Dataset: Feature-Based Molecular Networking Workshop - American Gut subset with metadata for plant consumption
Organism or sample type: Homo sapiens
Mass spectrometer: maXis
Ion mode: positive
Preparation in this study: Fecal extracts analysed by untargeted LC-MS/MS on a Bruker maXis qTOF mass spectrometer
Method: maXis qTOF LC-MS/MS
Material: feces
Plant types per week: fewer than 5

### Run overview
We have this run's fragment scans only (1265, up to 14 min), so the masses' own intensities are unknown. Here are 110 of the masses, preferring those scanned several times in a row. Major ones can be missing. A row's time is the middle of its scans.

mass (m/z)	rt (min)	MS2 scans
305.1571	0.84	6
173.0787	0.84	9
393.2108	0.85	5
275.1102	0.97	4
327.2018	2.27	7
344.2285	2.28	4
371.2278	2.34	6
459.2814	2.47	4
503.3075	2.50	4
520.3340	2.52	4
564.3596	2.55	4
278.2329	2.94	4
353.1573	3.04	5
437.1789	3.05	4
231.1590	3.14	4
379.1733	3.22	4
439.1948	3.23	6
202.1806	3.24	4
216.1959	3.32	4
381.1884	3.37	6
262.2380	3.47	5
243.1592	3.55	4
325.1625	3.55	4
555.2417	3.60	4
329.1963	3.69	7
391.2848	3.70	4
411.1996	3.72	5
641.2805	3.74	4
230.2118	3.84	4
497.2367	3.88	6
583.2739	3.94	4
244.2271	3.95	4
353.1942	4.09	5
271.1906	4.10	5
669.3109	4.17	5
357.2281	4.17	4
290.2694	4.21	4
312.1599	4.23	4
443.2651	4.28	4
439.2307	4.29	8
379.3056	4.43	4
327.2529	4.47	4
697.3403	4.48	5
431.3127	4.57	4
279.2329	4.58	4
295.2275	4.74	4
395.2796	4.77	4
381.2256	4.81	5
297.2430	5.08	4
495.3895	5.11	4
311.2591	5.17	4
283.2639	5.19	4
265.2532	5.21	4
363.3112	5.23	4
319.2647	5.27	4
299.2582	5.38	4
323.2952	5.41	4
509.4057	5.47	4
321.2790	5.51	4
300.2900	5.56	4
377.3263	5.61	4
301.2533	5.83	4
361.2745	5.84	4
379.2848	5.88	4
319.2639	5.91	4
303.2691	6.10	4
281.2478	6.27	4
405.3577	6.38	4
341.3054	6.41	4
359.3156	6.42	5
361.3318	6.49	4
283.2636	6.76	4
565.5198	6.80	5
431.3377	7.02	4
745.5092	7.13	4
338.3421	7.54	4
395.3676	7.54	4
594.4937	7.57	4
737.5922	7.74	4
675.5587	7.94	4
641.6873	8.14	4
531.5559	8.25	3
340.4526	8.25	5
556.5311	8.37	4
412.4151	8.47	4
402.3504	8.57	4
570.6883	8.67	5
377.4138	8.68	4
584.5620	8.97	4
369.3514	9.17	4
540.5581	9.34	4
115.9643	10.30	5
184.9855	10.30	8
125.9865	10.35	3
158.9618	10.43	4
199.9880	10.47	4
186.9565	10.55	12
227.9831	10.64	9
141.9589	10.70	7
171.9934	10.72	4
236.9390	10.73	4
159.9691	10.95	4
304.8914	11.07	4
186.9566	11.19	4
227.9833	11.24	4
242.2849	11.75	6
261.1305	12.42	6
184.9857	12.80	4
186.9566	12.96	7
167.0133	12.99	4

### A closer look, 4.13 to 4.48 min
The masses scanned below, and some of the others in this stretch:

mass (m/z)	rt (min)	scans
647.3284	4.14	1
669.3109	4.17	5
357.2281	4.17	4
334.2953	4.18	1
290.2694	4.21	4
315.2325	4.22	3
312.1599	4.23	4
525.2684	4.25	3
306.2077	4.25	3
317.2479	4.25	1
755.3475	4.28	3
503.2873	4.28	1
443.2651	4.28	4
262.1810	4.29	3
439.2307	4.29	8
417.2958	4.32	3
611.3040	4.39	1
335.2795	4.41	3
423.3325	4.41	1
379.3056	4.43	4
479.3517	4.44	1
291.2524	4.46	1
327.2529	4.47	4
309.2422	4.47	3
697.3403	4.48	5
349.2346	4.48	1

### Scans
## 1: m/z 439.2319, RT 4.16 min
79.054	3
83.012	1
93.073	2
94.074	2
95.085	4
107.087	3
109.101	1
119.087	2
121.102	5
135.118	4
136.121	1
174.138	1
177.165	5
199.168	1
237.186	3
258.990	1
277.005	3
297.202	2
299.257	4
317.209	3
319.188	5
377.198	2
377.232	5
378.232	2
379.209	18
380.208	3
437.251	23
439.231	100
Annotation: C21H36NaO8+; most likely C21H36O8 as [M+Na]+. No structure assigned. Likely class: Carboxylic acids and derivatives.
Peaks:
  439.231: C21H36NaO8+ precursor
  379.209: C19H32NaO6+
  377.232: C20H34NaO5+
  319.188: C17H28NaO4+
  317.209: C18H30NaO3+
  299.257: C18H35O3+
  297.202: C15H30NaO4+
  237.186: C15H25O2+
  199.168: C12H23O2+
  177.165: C13H21+
  135.118: C10H15+
  121.102: C9H13+
  109.101: C8H13+
  107.087: C8H11+
  95.085: C7H11+
  83.012: C4H3O2+
  79.054: C6H7+

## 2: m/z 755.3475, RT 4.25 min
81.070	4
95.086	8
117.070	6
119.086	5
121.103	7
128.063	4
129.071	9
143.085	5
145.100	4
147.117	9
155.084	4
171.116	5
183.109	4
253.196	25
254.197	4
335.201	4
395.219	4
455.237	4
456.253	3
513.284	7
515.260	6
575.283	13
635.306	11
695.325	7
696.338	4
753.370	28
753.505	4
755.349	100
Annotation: Precursor loses C2H4O2 to 695.325, C6H12O6 to 575.283. By mass alone: 147.117 C11H15+, 129.071 C10H9+, 121.103 C9H13+, 119.086 C9H11+, 117.070 C9H9+, 95.086 C7H11+, 81.070 C6H9+. No confident formula. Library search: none.

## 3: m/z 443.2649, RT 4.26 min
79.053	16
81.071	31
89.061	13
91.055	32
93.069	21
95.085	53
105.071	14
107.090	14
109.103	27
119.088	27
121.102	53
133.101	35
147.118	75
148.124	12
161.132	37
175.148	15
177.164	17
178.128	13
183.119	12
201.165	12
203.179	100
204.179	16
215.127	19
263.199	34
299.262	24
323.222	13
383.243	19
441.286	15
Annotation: Tentative composition C23H39O8+.
Peaks:
  383.243: C21H35O6+
  323.222: C19H31O4+
  215.127: C11H19O4+
  203.179: C15H23+
  201.165: C15H21+
  177.164: C13H21+
  175.148: C13H19+
  161.132: C12H17+
  147.118: C11H15+
  133.101: C10H13+
  121.102: C9H13+
  105.071: C8H9+
  95.085: C7H11+
  93.069: C7H9+
  91.055: C7H7+
  81.071: C6H9+
  79.053: C6H7+
Chance of each structure for C23H38O8 [M+H]+:
  Cochliobolin E, CC(=O)OCC1C2C(COC3OC(CO)C(O)C(O)C3O)=C(C)C1(C)CCC2C(C)C: 11%
  none of these: 89%

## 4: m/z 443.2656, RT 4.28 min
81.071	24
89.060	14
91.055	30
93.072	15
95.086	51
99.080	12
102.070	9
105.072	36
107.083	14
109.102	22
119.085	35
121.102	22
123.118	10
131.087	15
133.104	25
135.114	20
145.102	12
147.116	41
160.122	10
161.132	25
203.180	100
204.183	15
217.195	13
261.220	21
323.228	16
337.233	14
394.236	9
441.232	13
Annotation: Tentative composition C23H39O8+.
Peaks:
  261.220: C18H29O+
  217.195: C16H25+
  203.180: C15H23+
  161.132: C12H17+
  145.102: C11H13+
  131.087: C10H11+
  121.102: C9H13+
  119.085: C9H11+
  109.102: C8H13+
  99.080: C6H11O+
  95.086: C7H11+
  91.055: C7H7+
  89.060: C4H9O2+
Chance of each structure for C23H38O8 [M+H]+:
  Cochliobolin E, CC(=O)OCC1C2C(COC3OC(CO)C(O)C(O)C3O)=C(C)C1(C)CCC2C(C)C: 11%
  none of these: 89%

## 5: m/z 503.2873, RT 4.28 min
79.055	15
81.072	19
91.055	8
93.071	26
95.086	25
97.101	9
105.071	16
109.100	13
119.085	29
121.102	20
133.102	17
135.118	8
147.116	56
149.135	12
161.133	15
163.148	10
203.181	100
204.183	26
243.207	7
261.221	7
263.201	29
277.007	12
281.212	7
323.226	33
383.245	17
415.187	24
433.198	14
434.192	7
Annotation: Precursor loses C6H12O6 to 323.226. By mass alone: 163.148 C12H19+, 161.133 C12H17+, 135.118 C10H15+, 133.102 C10H13+, 121.102 C9H13+, 105.071 C8H9+, 97.101 C7H13+, 95.086 C7H11+, 93.071 C7H9+, 91.055 C7H7+, 79.055 C6H7+. No confident formula. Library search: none.

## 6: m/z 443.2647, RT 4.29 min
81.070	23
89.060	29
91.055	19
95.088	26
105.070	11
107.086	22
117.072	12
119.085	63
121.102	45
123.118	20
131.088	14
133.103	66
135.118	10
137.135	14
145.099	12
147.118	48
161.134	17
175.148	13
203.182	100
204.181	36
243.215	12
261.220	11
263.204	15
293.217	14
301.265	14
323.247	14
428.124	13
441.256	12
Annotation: C23H39O8+; most likely C23H38O8 as [M+H]+. No structure assigned. Likely class: Prenol lipids.
Peaks:
  261.220: C18H29O+
  203.182: C15H23+
  175.148: C13H19+
  147.118: C11H15+
  133.103: C10H13+
  123.118: C9H15+
  121.102: C9H13+
  119.085: C9H11+
  107.086: C8H11+
  105.070: C8H9+
  91.055: C7H7+
  89.060: C4H9O2+
  81.070: C6H9+
Chance of each structure for C23H38O8 [M+H]+:
  Cochliobolin E, CC(=O)OCC1C2C(COC3OC(CO)C(O)C(O)C3O)=C(C)C1(C)CCC2C(C)C: 19%
  none of these: 81%

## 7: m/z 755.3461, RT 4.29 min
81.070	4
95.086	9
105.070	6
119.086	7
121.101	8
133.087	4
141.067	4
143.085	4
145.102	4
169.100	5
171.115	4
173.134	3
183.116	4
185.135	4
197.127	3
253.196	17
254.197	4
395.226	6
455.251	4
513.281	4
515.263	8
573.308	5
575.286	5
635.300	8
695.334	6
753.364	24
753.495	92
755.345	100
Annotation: By mass alone: 119.086 C9H11+, 105.070 C8H9+, 95.086 C7H11+. No confident formula. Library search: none.

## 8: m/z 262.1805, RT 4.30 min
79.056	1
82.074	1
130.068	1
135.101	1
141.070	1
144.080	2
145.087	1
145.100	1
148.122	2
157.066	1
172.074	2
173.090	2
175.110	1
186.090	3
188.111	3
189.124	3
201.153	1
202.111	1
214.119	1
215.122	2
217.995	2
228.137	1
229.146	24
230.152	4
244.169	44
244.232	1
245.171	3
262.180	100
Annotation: C16H24NO2+; most likely C16H23NO2 as [M+H]+. No structure assigned. This scan alone may not settle the call.
Peaks:
  262.180: C16H24NO2+ precursor
  244.169: C16H22NO+
  229.146: C15H19NO+•

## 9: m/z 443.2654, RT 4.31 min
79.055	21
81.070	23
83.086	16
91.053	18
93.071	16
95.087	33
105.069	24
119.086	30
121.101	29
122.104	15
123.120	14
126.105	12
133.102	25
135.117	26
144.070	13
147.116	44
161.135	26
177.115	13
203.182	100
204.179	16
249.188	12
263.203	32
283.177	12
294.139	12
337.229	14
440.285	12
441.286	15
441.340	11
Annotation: Tentative composition C23H39O8+. This scan alone may not settle the call.

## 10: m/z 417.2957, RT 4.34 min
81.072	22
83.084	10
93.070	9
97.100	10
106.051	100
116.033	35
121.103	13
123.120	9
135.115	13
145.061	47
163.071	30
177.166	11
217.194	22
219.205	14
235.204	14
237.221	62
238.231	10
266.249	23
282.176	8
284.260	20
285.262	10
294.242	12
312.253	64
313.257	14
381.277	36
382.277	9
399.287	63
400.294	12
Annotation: C21H41N2O6+; most likely C21H40N2O6 as [M+H]+. No structure assigned. Likely class: Carboxylic acids and derivatives.
Peaks:
  399.287: C21H39N2O5+
  381.277: C21H37N2O4+
  312.253: C18H34NO3+
  294.242: C18H32NO2+
  284.260: C17H34NO2+
  266.249: C17H32NO+
  237.221: C16H29O+
  235.204: C11H27N2O3+
  217.194: C16H25+
  163.071: C5H11N2O4+
  145.061: C5H9N2O3+
  121.103: C9H13+
  106.051: C3H8NO3+
  97.100: C7H13+
  93.070: C7H9+
Chance of each structure for C21H40N2O6 [M+H]+:
  CCCCCCCCCCCCCC(O)CC(=O)NCC(=O)NC(CO)C(=O)O (in silico): 20%
  CC(C)CCCCCCCCCCC(O)CC(=O)NCC(=O)NC(CO)C(=O)O (in silico): 4%
  none of these: 76%

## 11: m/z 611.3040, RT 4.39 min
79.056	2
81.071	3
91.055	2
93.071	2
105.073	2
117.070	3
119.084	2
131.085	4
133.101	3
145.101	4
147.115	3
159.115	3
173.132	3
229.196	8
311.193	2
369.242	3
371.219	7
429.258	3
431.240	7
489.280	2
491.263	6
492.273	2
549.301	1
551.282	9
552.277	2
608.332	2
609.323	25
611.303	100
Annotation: Precursor loses C2H4O2 to 551.282, C6H12O6 to 431.240. By mass alone: 145.101 C11H13+, 133.101 C10H13+, 117.070 C9H9+, 93.071 C7H9+, 91.055 C7H7+. No confident formula. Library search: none.

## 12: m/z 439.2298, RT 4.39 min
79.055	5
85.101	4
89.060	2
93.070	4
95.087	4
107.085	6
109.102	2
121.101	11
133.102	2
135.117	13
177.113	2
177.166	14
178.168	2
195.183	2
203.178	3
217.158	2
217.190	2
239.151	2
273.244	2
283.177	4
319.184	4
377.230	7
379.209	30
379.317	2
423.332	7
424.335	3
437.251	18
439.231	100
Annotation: C21H36NaO8+; most likely C21H36O8 as [M+Na]+. No structure assigned.
Peaks:
  439.231: C21H36NaO8+ precursor
  379.209: C19H32NaO6+
  377.230: C20H34NaO5+
  283.177: C12H27O7+
  273.244: C16H33O3+
  239.151: C10H23O6+
  177.113: C8H17O4+
  135.117: C10H15+
  133.102: C10H13+
  121.101: C9H13+
  109.102: C8H13+
  107.085: C8H11+
  93.070: C7H9+
  89.060: C4H9O2+
  85.101: C6H13+
  79.055: C6H7+

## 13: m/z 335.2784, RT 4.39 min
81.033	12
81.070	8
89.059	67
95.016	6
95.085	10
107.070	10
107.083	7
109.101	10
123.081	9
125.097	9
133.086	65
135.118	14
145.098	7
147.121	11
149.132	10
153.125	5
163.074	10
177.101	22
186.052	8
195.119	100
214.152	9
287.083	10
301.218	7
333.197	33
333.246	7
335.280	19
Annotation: Composition C18H39O5+; not identified further. Likely class: Organooxygen compounds. This scan alone may not settle the call.
Peaks:
  335.280: C18H39O5+ precursor
  149.132: C11H17+
  135.118: C10H15+
  125.097: C8H13O+
  123.081: C8H11O+
  109.101: C8H13+
  107.070: C4H11O3+
  95.085: C7H11+
  81.070: C6H9+
  81.033: C5H5O+

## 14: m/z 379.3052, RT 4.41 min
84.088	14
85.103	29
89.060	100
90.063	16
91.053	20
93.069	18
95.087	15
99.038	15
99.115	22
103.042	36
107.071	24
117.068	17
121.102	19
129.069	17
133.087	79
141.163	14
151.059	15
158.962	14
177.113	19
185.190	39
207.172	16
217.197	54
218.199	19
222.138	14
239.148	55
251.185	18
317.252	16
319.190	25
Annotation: C20H43O6+; most likely C20H42O6 as [M+H]+. No structure assigned.

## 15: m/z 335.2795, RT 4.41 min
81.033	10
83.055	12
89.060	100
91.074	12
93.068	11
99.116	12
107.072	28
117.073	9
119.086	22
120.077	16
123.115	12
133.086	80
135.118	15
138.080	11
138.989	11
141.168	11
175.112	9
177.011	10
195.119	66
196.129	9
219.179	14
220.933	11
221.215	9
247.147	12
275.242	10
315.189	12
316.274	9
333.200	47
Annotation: Tentative composition C18H39O5+.

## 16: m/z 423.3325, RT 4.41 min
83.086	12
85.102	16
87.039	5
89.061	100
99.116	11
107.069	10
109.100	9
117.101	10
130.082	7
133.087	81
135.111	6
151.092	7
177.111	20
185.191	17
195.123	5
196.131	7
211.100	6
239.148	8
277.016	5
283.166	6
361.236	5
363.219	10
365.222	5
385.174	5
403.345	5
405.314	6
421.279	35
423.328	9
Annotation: C22H47O7+; most likely C22H46O7 as [M+H]+. No structure assigned. Likely class: Organooxygen compounds.
Peaks:
  423.328: C22H47O7+ precursor
  239.148: C10H23O6+
  195.123: C8H19O5+
  185.191: C12H25O+
  133.087: C6H13O3+
  107.069: C4H11O3+
  99.116: C7H15+
  89.061: C4H9O2+
  85.102: C6H13+
  83.086: C6H11+
Chance of each structure for C22H46O7 [M+H]+:
  CCCCCCCCCCOCCOCCOCCOCCOCCOCCO: 38%
  CC(C)CCCCCCCOCCOCCOCCOCCOCCOCCO: 4%
  none of these: 58%

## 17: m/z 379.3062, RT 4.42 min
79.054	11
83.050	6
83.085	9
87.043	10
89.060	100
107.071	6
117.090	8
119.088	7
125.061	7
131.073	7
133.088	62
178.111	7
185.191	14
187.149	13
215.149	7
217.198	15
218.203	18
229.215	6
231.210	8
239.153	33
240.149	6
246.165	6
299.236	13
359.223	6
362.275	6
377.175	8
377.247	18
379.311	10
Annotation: Tentative composition C20H43O6+. This scan alone may not settle the call. Much of the strong signal is not assigned to this ion.

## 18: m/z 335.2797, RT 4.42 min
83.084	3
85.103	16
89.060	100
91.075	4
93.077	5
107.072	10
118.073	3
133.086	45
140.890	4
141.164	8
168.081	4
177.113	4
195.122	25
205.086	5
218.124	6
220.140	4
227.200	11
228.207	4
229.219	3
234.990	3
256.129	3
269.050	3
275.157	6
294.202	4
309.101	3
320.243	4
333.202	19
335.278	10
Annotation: [M+H]+ of C18H38O5; a weak lead is 2-[2-[2-(2-decoxyethoxy)ethoxy]ethoxy]ethanol, CCCCCCCCCCOCCOCCOCCOCCO or something close to it. Likely class: Organooxygen compounds.
Peaks:
  335.278: C18H39O5+ precursor
  195.122: C8H19O5+
  141.164: C10H21+
  85.103: C6H13+

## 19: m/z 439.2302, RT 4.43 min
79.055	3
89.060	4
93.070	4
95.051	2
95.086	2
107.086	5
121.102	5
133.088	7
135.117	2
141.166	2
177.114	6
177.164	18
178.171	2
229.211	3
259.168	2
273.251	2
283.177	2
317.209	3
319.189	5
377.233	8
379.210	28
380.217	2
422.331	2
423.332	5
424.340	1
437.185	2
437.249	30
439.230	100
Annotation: C21H36NaO8+; most likely C21H36O8 as [M+Na]+. No structure assigned.
Peaks:
  439.230: C21H36NaO8+ precursor
  379.210: C19H32NaO6+
  377.233: C20H34NaO5+
  319.189: C17H28NaO4+
  317.209: C18H30NaO3+
  283.177: C12H27O7+
  259.168: C15H24NaO2+
  177.164: C13H21+
  177.114: C8H17O4+
  135.117: C10H15+
  121.102: C9H13+
  107.086: C8H11+
  95.086: C7H11+
  93.070: C7H9+
  89.060: C4H9O2+
  79.055: C6H7+

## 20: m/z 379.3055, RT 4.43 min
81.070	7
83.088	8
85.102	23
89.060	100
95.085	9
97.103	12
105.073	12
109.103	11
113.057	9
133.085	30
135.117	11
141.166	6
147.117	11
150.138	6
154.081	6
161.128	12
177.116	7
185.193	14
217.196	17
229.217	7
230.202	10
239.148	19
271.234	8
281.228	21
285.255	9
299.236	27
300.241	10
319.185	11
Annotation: Tentative composition C20H43O6+.

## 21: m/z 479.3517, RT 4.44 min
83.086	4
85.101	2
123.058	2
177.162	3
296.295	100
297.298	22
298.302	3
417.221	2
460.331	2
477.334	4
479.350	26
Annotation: [M+H]+ of C24H50N2O5S; a weak lead is CCCCCCCCCCCCCCCC(=O)NCCC[N+](C)(C)CC(O)CS(=O)(=O)[O-] or something close to it.
Peaks:
  479.350: C24H51N2O5S+ precursor
  296.295: C19H38NO+

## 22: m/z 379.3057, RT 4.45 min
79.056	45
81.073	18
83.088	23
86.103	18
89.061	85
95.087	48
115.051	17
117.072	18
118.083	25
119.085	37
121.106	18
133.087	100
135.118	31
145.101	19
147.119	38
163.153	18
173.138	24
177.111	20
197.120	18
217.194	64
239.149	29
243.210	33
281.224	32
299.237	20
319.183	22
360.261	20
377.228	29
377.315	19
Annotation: Tentative composition C20H43O6+. This scan alone may not settle the call. Much of the strong signal is not assigned to this ion.

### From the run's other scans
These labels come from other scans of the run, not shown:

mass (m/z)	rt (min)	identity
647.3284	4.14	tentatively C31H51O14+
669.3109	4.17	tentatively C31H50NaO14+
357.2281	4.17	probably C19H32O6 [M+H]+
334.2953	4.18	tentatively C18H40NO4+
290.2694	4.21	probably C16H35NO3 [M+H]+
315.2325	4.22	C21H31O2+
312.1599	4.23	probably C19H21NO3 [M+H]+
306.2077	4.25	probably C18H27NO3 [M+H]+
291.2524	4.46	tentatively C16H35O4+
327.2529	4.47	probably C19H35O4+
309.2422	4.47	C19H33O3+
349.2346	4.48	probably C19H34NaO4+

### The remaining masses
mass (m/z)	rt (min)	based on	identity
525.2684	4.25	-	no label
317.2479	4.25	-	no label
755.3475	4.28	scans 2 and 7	no label
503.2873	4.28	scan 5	no label
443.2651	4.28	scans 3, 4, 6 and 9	probably C23H38O8 [M+H]+
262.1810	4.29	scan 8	probably C16H23NO2 [M+H]+
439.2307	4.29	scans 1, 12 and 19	probably C21H36O8 [M+Na]+
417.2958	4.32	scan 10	probably C21H40N2O6 [M+H]+
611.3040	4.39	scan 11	no label
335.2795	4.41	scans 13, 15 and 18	tentatively 2-[2-[2-(2-decoxyethoxy)ethoxy]ethoxy]ethanol or an isomer, C18H38O5 [M+H]+, usually a lab contaminant
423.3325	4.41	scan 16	probably C22H46O7 [M+H]+
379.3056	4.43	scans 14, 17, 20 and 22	probably C20H42O6 [M+H]+
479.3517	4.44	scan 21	tentatively CCCCCCCCCCCCCCCC(=O)NCCC[N+](C)(C)CC(O)CS(=O)(=O)[O-] or an isomer, C24H50N2O5S [M+H]+, usually a lab contaminant
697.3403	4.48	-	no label